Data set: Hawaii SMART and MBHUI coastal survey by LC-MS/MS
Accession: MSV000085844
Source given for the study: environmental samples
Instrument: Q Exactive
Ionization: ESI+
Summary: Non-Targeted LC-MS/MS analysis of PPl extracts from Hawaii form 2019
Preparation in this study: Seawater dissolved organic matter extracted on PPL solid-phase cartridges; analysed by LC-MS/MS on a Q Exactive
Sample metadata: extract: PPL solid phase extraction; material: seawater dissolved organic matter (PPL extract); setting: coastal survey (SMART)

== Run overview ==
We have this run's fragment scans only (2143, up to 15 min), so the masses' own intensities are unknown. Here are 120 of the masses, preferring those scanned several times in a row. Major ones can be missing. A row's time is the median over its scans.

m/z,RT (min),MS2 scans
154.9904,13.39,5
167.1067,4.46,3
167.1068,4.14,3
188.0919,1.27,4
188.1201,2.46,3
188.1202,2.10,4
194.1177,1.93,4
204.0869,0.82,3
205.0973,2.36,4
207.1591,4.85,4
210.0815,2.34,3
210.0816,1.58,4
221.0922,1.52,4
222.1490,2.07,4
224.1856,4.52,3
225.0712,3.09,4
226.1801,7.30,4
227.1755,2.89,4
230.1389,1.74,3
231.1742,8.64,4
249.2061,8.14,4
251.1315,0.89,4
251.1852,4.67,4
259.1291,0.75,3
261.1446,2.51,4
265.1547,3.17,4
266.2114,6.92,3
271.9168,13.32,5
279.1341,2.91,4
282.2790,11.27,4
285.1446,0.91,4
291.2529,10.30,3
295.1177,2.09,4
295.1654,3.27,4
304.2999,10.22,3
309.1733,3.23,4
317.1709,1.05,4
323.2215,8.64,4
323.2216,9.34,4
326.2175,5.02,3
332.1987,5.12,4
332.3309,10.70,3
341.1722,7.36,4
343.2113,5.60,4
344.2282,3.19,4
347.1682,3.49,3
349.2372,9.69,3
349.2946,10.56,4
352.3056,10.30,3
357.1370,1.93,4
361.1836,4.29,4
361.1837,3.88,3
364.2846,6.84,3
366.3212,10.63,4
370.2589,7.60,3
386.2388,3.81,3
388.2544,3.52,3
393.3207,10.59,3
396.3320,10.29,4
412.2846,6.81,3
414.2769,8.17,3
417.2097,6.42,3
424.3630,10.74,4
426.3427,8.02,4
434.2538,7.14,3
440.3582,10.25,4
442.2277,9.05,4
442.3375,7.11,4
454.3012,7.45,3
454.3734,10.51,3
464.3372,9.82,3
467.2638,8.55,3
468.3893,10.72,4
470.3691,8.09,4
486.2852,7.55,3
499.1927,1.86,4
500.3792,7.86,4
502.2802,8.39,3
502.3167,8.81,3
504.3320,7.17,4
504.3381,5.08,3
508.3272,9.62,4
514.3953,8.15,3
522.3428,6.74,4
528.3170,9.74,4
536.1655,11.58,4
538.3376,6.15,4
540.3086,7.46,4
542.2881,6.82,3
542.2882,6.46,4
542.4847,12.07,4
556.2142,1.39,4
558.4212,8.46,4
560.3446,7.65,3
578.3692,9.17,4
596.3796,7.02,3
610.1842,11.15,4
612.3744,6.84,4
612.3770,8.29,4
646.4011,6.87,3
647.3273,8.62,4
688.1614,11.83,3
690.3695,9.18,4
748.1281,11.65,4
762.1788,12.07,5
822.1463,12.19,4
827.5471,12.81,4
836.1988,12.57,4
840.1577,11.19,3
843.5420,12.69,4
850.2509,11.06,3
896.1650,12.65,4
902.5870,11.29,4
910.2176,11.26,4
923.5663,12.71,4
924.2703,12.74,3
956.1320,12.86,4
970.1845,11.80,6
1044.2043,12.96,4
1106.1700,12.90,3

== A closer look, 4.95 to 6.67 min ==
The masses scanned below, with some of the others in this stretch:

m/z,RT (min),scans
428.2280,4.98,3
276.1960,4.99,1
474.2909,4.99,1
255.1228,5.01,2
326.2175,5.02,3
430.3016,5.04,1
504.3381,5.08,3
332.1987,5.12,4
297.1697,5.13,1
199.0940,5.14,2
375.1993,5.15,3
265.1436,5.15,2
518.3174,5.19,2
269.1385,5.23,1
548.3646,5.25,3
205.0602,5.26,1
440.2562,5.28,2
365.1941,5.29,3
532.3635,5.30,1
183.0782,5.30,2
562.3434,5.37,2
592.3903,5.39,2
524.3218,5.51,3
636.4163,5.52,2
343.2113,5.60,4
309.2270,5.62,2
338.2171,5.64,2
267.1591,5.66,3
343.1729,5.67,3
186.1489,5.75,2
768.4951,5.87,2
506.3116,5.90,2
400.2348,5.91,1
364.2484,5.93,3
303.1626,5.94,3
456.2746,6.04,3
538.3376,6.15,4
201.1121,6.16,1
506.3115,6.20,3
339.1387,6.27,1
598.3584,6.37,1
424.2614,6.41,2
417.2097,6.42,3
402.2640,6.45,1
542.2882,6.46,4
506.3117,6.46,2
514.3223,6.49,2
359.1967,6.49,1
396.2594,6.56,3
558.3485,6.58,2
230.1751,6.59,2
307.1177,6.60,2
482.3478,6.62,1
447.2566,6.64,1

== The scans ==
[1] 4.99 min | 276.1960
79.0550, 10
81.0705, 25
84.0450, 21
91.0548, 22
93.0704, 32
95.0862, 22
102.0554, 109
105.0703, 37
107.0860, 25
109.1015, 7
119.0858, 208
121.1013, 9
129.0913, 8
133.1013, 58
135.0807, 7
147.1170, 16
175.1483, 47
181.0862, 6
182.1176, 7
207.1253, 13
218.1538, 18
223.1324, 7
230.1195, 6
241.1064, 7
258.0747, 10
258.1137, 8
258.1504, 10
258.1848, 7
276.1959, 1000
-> Ion formula C17H26NO2+; adduct and structure open.
Peak formulas, by exact mass:
  79.0550: C6H7+
  81.0705: C6H9+
  84.0450: C4H6NO+
  91.0548: C7H7+
  93.0704: C7H9+
  95.0862: C7H11+
  102.0554: C4H8NO2+
  105.0703: C8H9+
  107.0860: C8H11+
  119.0858: C9H11+
  121.1013: C9H13+
  133.1013: C10H13+
  147.1170: C11H15+
  175.1483: C13H19+
  218.1538: C14H20NO+ loss of C3H6O
  276.1959: C17H26NO2+ precursor

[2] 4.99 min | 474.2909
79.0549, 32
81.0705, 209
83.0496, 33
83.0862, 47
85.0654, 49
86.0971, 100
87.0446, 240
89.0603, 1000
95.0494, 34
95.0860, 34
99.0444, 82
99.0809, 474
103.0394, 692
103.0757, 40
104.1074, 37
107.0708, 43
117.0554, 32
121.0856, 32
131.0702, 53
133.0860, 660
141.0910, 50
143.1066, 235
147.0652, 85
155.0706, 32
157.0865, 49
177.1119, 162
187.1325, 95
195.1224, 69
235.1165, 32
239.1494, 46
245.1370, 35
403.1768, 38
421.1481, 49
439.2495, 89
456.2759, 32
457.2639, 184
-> Likely formula C20H40O11 ([M+NH4]+, ion C20H44NO11+).
Peak formulas, by exact mass:
  81.0705: C6H9+
  83.0862: C6H11+
  85.0654: C5H9O+
  87.0446: C4H7O2+
  89.0603: C4H9O2+
  99.0444: C5H7O2+
  99.0809: C6H11O+
  103.0394: C4H7O3+
  107.0708: C4H11O3+
  131.0702: C6H11O3+
  133.0860: C6H13O3+
  141.0910: C8H13O2+
  143.1066: C8H15O2+
  147.0652: C6H11O4+
  157.0865: C8H13O3+
  177.1119: C8H17O4+
  187.1325: C10H19O3+
  195.1224: C8H19O5+
  239.1494: C10H23O6+

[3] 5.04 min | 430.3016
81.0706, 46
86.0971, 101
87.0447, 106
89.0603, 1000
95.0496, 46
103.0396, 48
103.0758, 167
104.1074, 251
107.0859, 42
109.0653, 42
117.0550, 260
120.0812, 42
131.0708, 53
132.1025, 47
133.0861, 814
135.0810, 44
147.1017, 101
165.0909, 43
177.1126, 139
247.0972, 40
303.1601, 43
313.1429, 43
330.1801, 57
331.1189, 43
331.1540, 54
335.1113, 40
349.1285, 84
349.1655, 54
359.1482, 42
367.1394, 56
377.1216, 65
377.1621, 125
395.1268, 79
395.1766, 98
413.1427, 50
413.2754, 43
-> Ion formula C19H44NO9+; adduct and structure open. Class: Organooxygen compounds.
Peak formulas, by exact mass:
  81.0706: C6H9+
  87.0447: C4H7O2+
  89.0603: C4H9O2+
  95.0496: C6H7O+
  103.0396: C4H7O3+
  103.0758: C5H11O2+
  107.0859: C8H11+
  109.0653: C7H9O+
  117.0550: C5H9O3+
  131.0708: C6H11O3+
  133.0861: C6H13O3+
  135.0810: C9H11O+
  147.1017: C7H15O3+
  165.0909: C10H13O2+
  177.1126: C8H17O4+
  413.2754: C19H41O9+ loss of NH3

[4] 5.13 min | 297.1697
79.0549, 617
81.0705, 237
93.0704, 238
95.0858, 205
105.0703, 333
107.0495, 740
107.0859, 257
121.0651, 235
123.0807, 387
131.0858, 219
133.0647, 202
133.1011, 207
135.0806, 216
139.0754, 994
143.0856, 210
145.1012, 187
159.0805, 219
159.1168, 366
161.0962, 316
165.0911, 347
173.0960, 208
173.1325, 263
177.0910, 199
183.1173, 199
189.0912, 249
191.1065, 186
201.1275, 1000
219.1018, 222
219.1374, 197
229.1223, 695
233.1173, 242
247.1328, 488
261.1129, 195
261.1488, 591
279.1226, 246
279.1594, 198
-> Likely formula C16H24O5 ([M+H]+, ion C16H25O5+).
Peak formulas, by exact mass:
  79.0549: C6H7+
  81.0705: C6H9+
  93.0704: C7H9+
  95.0858: C7H11+
  105.0703: C8H9+
  107.0495: C7H7O+
  107.0859: C8H11+
  121.0651: C8H9O+
  123.0807: C8H11O+
  131.0858: C10H11+
  133.0647: C9H9O+
  133.1011: C10H13+
  135.0806: C9H11O+
  139.0754: C8H11O2+
  143.0856: C11H11+
  145.1012: C11H13+
  159.0805: C11H11O+
  159.1168: C12H15+
  161.0962: C11H13O+
  165.0911: C10H13O2+
  173.1325: C13H17+
  177.0910: C11H13O2+
  183.1173: C14H15+
  191.1065: C12H15O2+
  201.1275: C14H17O+
  219.1018: C13H15O3+
  229.1223: C15H17O2+
  233.1173: C14H17O3+
  247.1328: C15H19O3+
  261.1488: C16H21O3+ loss of 2 H2O
  279.1594: C16H23O4+ loss of H2O

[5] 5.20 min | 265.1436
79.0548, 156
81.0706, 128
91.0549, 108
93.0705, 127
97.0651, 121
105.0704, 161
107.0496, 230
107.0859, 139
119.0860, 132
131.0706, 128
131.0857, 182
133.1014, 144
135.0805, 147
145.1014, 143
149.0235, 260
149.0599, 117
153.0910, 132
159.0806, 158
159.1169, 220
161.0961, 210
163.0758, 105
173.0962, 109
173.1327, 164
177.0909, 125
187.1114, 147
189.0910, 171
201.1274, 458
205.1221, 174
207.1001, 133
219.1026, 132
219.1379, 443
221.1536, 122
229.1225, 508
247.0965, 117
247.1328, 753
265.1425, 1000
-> Likely formula C15H20O4 ([M+H]+, ion C15H21O4+).
Possible structures (probability):
  artemisinin, CC1CCC2C(C)C(=O)OC3OC4(C)CCC1C32OO4 as [M+H-H2O]+: 0.16
  C=C1C(=O)OCC1CC=C(C)CC1CC(C)C(=O)O1 as [M+H]+: 0.08
  O=CCCCC=C(C=O)CCC=C(C=O)CCC=O as [M+H]+: 0.07
  14-Hydroxy-Parthenolide, C=C1C(=O)OC2C1CCC(CO)=CCCC1(C)OC21 as [M+H]+: 0.04
  none of these: 0.65
Peak formulas, by exact mass:
  79.0548: C6H7+
  81.0706: C6H9+
  91.0549: C7H7+
  93.0705: C7H9+
  97.0651: C6H9O+
  105.0704: C8H9+
  107.0496: C7H7O+
  107.0859: C8H11+
  119.0860: C9H11+
  131.0706: C6H11O3+
  131.0857: C10H11+
  133.1014: C10H13+
  135.0805: C9H11O+
  145.1014: C11H13+
  149.0235: C8H5O3+
  149.0599: C9H9O2+
  153.0910: C9H13O2+
  159.0806: C11H11O+
  159.1169: C12H15+
  161.0961: C11H13O+
  163.0758: C10H11O2+
  173.0962: C12H13O+ loss of C3H8O3
  173.1327: C13H17+ loss of C2H4O4
  177.0909: C11H13O2+ loss of C4H8O2
  187.1114: C13H15O+ loss of C2H6O3
  189.0910: C12H13O2+ loss of C3H8O2
  201.1274: C14H17O+ loss of CH2O2 + H2O
  205.1221: C13H17O2+ loss of C2H4O2
  219.1026: C13H15O3+ loss of C2H6O
  219.1379: C14H19O2+ loss of CH2O2
  221.1536: C14H21O2+ loss of CO2
  229.1225: C15H17O2+ loss of 2 H2O
  247.1328: C15H19O3+ loss of H2O
  265.1425: C15H21O4+ precursor

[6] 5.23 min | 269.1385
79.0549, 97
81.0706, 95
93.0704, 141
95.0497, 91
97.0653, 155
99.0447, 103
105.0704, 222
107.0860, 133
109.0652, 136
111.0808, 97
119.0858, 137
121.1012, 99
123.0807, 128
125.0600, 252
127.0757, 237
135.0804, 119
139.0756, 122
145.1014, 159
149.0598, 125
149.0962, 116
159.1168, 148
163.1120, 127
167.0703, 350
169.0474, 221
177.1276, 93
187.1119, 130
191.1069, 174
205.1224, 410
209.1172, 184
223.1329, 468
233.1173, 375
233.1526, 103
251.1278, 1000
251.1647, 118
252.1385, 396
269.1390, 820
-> Ion formula C14H21O5+; adduct and structure open.
Peak formulas, by exact mass:
  79.0549: C6H7+
  81.0706: C6H9+
  93.0704: C7H9+
  95.0497: C6H7O+
  97.0653: C6H9O+
  99.0447: C5H7O2+
  105.0704: C8H9+
  107.0860: C8H11+
  109.0652: C7H9O+
  111.0808: C7H11O+
  119.0858: C9H11+
  121.1012: C9H13+
  123.0807: C8H11O+
  125.0600: C7H9O2+
  127.0757: C7H11O2+
  135.0804: C9H11O+
  139.0756: C8H11O2+
  145.1014: C11H13+
  149.0598: C9H9O2+
  149.0962: C10H13O+
  159.1168: C12H15+
  163.1120: C11H15O+
  167.0703: C9H11O3+
  177.1276: C12H17O+ loss of C2H4O4
  187.1119: C13H15O+
  191.1069: C12H15O2+ loss of C2H6O3
  205.1224: C13H17O2+ loss of CH2O2 + H2O
  209.1172: C12H17O3+ loss of C2H4O2
  223.1329: C13H19O3+ loss of CH2O2
  233.1173: C14H17O3+ loss of 2 H2O
  251.1278: C14H19O4+ loss of H2O
  269.1390: C14H21O5+ precursor

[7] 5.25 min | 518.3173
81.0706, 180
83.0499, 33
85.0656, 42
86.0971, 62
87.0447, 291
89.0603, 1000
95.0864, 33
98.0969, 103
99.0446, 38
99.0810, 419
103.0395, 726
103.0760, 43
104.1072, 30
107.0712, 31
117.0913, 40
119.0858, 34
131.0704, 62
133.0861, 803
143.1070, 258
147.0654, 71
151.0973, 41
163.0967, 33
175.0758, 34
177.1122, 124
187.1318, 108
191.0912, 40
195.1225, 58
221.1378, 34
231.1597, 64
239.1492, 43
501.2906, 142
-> Likely formula C22H44O12 ([M+NH4]+, ion C22H48NO12+).
Peak formulas, by exact mass:
  81.0706: C6H9+
  85.0656: C5H9O+
  87.0447: C4H7O2+
  89.0603: C4H9O2+
  99.0810: C6H11O+
  103.0395: C4H7O3+
  103.0760: C5H11O2+
  131.0704: C6H11O3+
  133.0861: C6H13O3+
  143.1070: C8H15O2+
  147.0654: C6H11O4+
  151.0973: C6H15O4+
  177.1122: C8H17O4+
  195.1225: C8H19O5+
  231.1597: C12H23O4+
  239.1492: C10H23O6+
  501.2906: C22H45O12+ loss of NH3

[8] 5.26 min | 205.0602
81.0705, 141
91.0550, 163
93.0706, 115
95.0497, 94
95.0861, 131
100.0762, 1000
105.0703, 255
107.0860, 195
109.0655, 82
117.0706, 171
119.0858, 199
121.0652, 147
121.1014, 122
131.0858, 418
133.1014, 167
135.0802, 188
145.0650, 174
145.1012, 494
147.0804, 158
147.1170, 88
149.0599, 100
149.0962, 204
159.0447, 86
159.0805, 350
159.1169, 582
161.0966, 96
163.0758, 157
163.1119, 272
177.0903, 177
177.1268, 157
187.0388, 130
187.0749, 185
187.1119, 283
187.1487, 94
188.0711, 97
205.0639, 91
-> Ion formula C6H15NaO4P+; adduct and structure open. Another ion of the same compound would help confirm this. Much of the strong signal is not assigned to this ion.

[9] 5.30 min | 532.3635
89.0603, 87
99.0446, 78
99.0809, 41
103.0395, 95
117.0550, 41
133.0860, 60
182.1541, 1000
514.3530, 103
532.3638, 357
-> Ion formula probably C31H50NO6+.
Peak formulas, by exact mass:
  99.0446: C5H7O2+
  99.0809: C6H11O+
  103.0395: C4H7O3+
  117.0550: C5H9O3+
  182.1541: C11H20NO+
  514.3530: C31H48NO5+ loss of H2O
  532.3638: C31H50NO6+ precursor

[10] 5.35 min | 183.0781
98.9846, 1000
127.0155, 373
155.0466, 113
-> [M+H]+ of C6H15O4P: Triethyl phosphate, CCOP(=O)(OCC)OCC.
Possible structures for C6H15O4P [M+H]+ (probability):
  Triethyl phosphate, CCOP(=O)(OCC)OCC: 0.98
  none of these: 0.02
Peak formulas, by exact mass:
  98.9846: H4O4P+ loss of C6H12
  127.0155: C2H8O4P+ loss of C4H8
  155.0466: C4H12O4P+ loss of C2H4

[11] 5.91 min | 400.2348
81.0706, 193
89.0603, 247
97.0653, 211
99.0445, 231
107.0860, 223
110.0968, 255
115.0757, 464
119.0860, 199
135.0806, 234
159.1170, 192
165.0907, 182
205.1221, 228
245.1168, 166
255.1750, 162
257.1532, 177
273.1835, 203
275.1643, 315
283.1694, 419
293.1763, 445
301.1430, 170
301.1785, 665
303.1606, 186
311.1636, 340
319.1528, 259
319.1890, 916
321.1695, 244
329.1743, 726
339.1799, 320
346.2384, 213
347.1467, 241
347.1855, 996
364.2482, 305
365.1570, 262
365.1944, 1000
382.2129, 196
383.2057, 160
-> Ion formula C20H34NO7+; adduct and structure open.
Peak formulas, by exact mass:
  81.0706: C6H9+
  89.0603: C4H9O2+
  97.0653: C6H9O+
  99.0445: C5H7O2+
  107.0860: C8H11+
  115.0757: C6H11O2+
  119.0860: C9H11+
  135.0806: C9H11O+
  159.1170: C12H15+
  165.0907: C10H13O2+
  205.1221: C13H17O2+
  255.1750: C18H23O+
  275.1643: C17H23O3+
  283.1694: C19H23O2+
  293.1763: C17H25O4+
  303.1606: C18H23O4+
  321.1695: C18H25O5+
  347.1855: C20H27O5+ loss of 2 H2O + NH3

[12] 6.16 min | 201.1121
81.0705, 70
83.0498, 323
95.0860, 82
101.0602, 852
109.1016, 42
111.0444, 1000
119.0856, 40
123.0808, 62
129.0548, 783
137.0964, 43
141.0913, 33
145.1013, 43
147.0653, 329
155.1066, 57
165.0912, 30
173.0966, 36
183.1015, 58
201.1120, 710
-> Ion formula C10H17O4+; adduct and structure open.
Peak formulas, by exact mass:
  81.0705: C6H9+
  83.0498: C5H7O+
  95.0860: C7H11+
  101.0602: C5H9O2+
  109.1016: C8H13+ loss of C2H4O4
  111.0444: C6H7O2+ loss of C4H10O2
  119.0856: C9H11+
  123.0808: C8H11O+ loss of C2H6O3
  129.0548: C6H9O3+ loss of C4H8O
  137.0964: C9H13O+ loss of CH2O2 + H2O
  147.0653: C6H11O4+ loss of C4H6
  155.1066: C9H15O2+ loss of CH2O2
  183.1015: C10H15O3+ loss of H2O
  201.1120: C10H17O4+ precursor

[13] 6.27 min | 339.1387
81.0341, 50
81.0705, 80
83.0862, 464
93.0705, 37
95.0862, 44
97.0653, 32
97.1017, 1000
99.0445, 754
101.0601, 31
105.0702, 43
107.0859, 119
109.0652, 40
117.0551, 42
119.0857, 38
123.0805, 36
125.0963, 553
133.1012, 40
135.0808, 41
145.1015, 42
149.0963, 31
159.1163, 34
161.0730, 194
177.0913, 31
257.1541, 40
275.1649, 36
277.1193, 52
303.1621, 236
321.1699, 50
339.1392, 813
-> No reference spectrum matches. Tentative formulas, best first: C24H19O2+, score 0.30. Losses from the precursor: HCl to 303.1621. By mass alone: 125.0963 C8H13O+, 107.0859 C8H11+, 99.0445 C5H7O2+, 97.1017 C7H13+, 83.0862 C6H11+, 81.0705 C6H9+.

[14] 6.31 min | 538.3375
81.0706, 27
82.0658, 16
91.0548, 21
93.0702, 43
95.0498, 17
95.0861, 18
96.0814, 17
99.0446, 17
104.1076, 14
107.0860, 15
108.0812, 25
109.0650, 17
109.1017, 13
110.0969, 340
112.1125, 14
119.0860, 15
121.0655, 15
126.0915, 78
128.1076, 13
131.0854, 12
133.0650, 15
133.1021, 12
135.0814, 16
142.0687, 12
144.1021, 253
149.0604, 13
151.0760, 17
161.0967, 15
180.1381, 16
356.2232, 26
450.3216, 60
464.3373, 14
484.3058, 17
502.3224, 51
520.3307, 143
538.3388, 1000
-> [M+H]+ of C29H47NO8; a weak lead is Sabadine, CC(=O)OC1CCC2(C)C(CCC3C2CC2(O)C4CN5CC(C)CCC5C(C)(O)C4(O)C(O)CC32O)C1O or something close to it.
Possible structures for C29H47NO8 [M+H]+ (probability):
  Sabadine, CC(=O)OC1CCC2(C)C(CCC3C2CC2(O)C4CN5CC(C)CCC5C(C)(O)C4(O)C(O)CC32O)C1O: 0.34
  none of these: 0.66
Peak formulas, by exact mass:
  81.0706: C6H9+
  82.0658: C5H8N+
  91.0548: C7H7+
  93.0702: C7H9+
  95.0498: C6H7O+
  95.0861: C7H11+
  96.0814: C6H10N+
  99.0446: C5H7O2+
  104.1076: C5H14NO+
  107.0860: C8H11+
  108.0812: C7H10N+
  109.0650: C7H9O+
  110.0969: C7H12N+
  112.1125: C7H14N+
  119.0860: C9H11+
  121.0655: C8H9O+
  126.0915: C7H12NO+
  133.0650: C9H9O+
  135.0814: C9H11O+
  144.1021: C7H14NO2+
  151.0760: C9H11O2+
  161.0967: C11H13O+
  180.1381: C11H18NO+
  450.3216: C26H44NO5+ loss of C3H4O3
  464.3373: C27H46NO5+ loss of C2H2O3
  484.3058: C29H42NO5+ loss of 3 H2O
  538.3388: C29H48NO8+ precursor

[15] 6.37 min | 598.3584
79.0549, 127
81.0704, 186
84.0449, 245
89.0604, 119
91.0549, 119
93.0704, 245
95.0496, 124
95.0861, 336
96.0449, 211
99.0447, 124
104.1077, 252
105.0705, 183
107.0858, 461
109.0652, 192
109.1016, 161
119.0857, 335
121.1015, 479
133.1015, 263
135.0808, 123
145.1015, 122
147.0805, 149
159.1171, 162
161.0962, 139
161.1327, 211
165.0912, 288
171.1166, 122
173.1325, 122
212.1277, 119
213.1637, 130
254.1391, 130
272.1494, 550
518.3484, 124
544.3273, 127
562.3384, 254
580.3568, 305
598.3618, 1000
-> Ion formula probably C31H52NO10+.
Peak formulas, by exact mass:
  79.0549: C6H7+
  81.0704: C6H9+
  84.0449: C4H6NO+
  89.0604: C4H9O2+
  91.0549: C7H7+
  93.0704: C7H9+
  95.0496: C6H7O+
  95.0861: C7H11+
  96.0449: C5H6NO+
  99.0447: C5H7O2+
  104.1077: C5H14NO+
  105.0705: C8H9+
  107.0858: C8H11+
  109.0652: C7H9O+
  109.1016: C8H13+
  119.0857: C9H11+
  121.1015: C9H13+
  133.1015: C10H13+
  135.0808: C9H11O+
  145.1015: C11H13+
  147.0805: C10H11O+
  159.1171: C12H15+
  161.0962: C11H13O+
  161.1327: C12H17+
  165.0912: C10H13O2+
  171.1166: C13H15+
  173.1325: C13H17+
  212.1277: C11H18NO3+
  213.1637: C16H21+
  254.1391: C13H20NO4+
  272.1494: C13H22NO5+
  518.3484: C30H48NO6+ loss of CH4O4
  544.3273: C31H46NO7+ loss of 3 H2O
  562.3384: C31H48NO8+ loss of 2 H2O
  598.3618: C31H52NO10+ precursor

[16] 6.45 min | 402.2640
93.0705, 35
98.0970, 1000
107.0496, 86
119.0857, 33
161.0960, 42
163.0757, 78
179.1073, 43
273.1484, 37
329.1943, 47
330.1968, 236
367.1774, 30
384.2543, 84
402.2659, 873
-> Ion formula C24H36NO4+; adduct and structure open.
Peak formulas, by exact mass:
  98.0970: C6H12N+
  107.0496: C7H7O+
  161.0960: C11H13O+
  163.0757: C10H11O2+
  179.1073: C11H15O2+
  384.2543: C24H34NO3+ loss of H2O
  402.2659: C24H36NO4+ precursor

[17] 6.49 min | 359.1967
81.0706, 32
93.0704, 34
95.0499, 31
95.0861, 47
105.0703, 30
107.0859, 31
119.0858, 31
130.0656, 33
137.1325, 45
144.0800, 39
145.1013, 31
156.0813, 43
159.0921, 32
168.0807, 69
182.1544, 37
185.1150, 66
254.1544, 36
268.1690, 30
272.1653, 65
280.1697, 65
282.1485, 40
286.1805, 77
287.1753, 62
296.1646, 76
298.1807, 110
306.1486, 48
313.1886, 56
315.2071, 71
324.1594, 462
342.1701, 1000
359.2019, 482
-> Likely formula C20H26N2O4 ([M+H]+, ion C20H27N2O4+).
Possible structures for C20H26N2O4 [M+H]+ (probability):
  O=C(O)CCCCCCCC1NC(C(=O)O)Cc2c1[nH]c1ccccc21 (in silico): 0.17
  none of these: 0.83
Peak formulas, by exact mass:
  95.0861: C7H11+
  137.1325: C10H17+
  156.0813: C11H10N+
  168.0807: C12H10N+
  272.1653: C17H22NO2+ loss of C3H5NO2
  280.1697: C19H22NO+ loss of CH5NO3
  286.1805: C18H24NO2+ loss of C2H3NO2
  287.1753: C17H23N2O2+ loss of C3H4O2
  296.1646: C19H22NO2+ loss of CH5NO2
  298.1807: C19H24NO2+ loss of CH3NO2
  315.2071: C19H27N2O2+ loss of CO2
  324.1594: C20H22NO3+ loss of H2O + NH3
  342.1701: C20H24NO4+ loss of NH3

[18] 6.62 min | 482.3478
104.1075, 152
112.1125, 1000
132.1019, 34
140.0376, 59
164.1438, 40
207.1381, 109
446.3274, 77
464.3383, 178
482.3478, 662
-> Ion formula C27H48NO6+; adduct and structure open. Class: Steroids and steroid derivatives.
Peak formulas, by exact mass:
  104.1075: C5H14NO+
  112.1125: C7H14N+
  164.1438: C11H18N+
  207.1381: C13H19O2+
  446.3274: C27H44NO4+ loss of 2 H2O
  464.3383: C27H46NO5+ loss of H2O
  482.3478: C27H48NO6+ precursor

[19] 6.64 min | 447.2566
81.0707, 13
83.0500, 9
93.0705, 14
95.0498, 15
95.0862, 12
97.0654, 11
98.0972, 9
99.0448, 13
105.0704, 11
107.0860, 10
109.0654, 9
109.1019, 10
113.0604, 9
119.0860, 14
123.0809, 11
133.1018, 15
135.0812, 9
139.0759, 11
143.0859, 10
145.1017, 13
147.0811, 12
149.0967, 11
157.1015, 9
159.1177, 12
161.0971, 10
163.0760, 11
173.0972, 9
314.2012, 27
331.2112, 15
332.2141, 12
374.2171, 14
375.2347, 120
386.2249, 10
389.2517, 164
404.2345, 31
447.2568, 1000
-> Ion formula probably C20H40NaO9+. Another ion of the same compound would help confirm this.

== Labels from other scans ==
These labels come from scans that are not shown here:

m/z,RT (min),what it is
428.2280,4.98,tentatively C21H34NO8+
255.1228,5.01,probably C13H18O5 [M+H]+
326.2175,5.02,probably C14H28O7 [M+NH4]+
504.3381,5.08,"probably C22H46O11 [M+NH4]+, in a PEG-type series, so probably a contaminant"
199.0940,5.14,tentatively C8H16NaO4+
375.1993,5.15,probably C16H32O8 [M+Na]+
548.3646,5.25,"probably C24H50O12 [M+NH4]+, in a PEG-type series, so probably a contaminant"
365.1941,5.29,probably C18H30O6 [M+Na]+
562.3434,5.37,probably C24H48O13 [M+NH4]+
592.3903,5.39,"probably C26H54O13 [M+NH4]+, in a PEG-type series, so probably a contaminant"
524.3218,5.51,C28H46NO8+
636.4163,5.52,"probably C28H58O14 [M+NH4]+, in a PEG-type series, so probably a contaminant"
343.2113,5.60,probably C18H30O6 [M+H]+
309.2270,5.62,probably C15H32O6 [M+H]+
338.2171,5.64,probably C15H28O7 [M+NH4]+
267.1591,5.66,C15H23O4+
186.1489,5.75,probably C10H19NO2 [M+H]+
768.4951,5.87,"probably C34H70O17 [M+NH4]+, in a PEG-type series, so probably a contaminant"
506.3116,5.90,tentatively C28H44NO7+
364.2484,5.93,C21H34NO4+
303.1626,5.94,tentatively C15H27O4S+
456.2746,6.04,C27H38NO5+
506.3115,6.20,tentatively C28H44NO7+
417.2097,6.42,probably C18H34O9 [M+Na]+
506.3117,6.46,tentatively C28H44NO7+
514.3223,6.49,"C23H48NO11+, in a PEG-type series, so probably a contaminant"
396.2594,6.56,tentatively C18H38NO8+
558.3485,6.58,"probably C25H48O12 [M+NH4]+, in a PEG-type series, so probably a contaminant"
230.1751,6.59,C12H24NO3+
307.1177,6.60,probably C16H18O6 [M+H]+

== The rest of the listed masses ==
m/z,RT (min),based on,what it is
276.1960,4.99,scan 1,C17H26NO2+
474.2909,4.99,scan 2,probably C20H40O11 [M+NH4]+
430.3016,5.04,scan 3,C19H44NO9+
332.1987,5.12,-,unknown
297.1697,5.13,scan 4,probably C16H24O5 [M+H]+
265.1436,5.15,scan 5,probably C15H20O4 [M+H]+
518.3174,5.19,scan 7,probably C22H44O12 [M+NH4]+
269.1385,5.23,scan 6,C14H21O5+
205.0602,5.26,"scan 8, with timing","probably [M+Na]+ of the molecule that gives 183.0782 (Triethyl phosphate), usually a lab contaminant"
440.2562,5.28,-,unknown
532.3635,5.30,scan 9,tentatively C31H50NO6+
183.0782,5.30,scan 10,"Triethyl phosphate, C6H15O4P [M+H]+, usually a lab contaminant"
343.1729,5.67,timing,probably [M+Na]+ of the molecule that gives 338.2171 (C15H28O7)
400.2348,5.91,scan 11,C20H34NO7+
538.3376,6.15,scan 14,"tentatively Sabadine or an isomer, C29H47NO8 [M+H]+"
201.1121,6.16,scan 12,C10H17O4+
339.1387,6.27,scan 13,unknown
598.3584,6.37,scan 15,tentatively C31H52NO10+
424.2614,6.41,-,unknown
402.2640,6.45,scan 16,C24H36NO4+
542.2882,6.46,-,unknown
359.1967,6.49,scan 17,probably C20H26N2O4 [M+H]+
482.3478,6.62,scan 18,C27H48NO6+
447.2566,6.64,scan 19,tentatively C20H40NaO9+

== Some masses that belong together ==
- At 5.30 min, 2 masses probably come from one molecule, Triethyl phosphate (C6H15O4P), usually a lab contaminant: 183.0782 [M+H]+ and 205.0602 [M+Na]+.
- At 5.64 min, 2 masses probably come from one molecule, C15H28O7: 338.2171 [M+NH4]+ and 343.1729 [M+Na]+.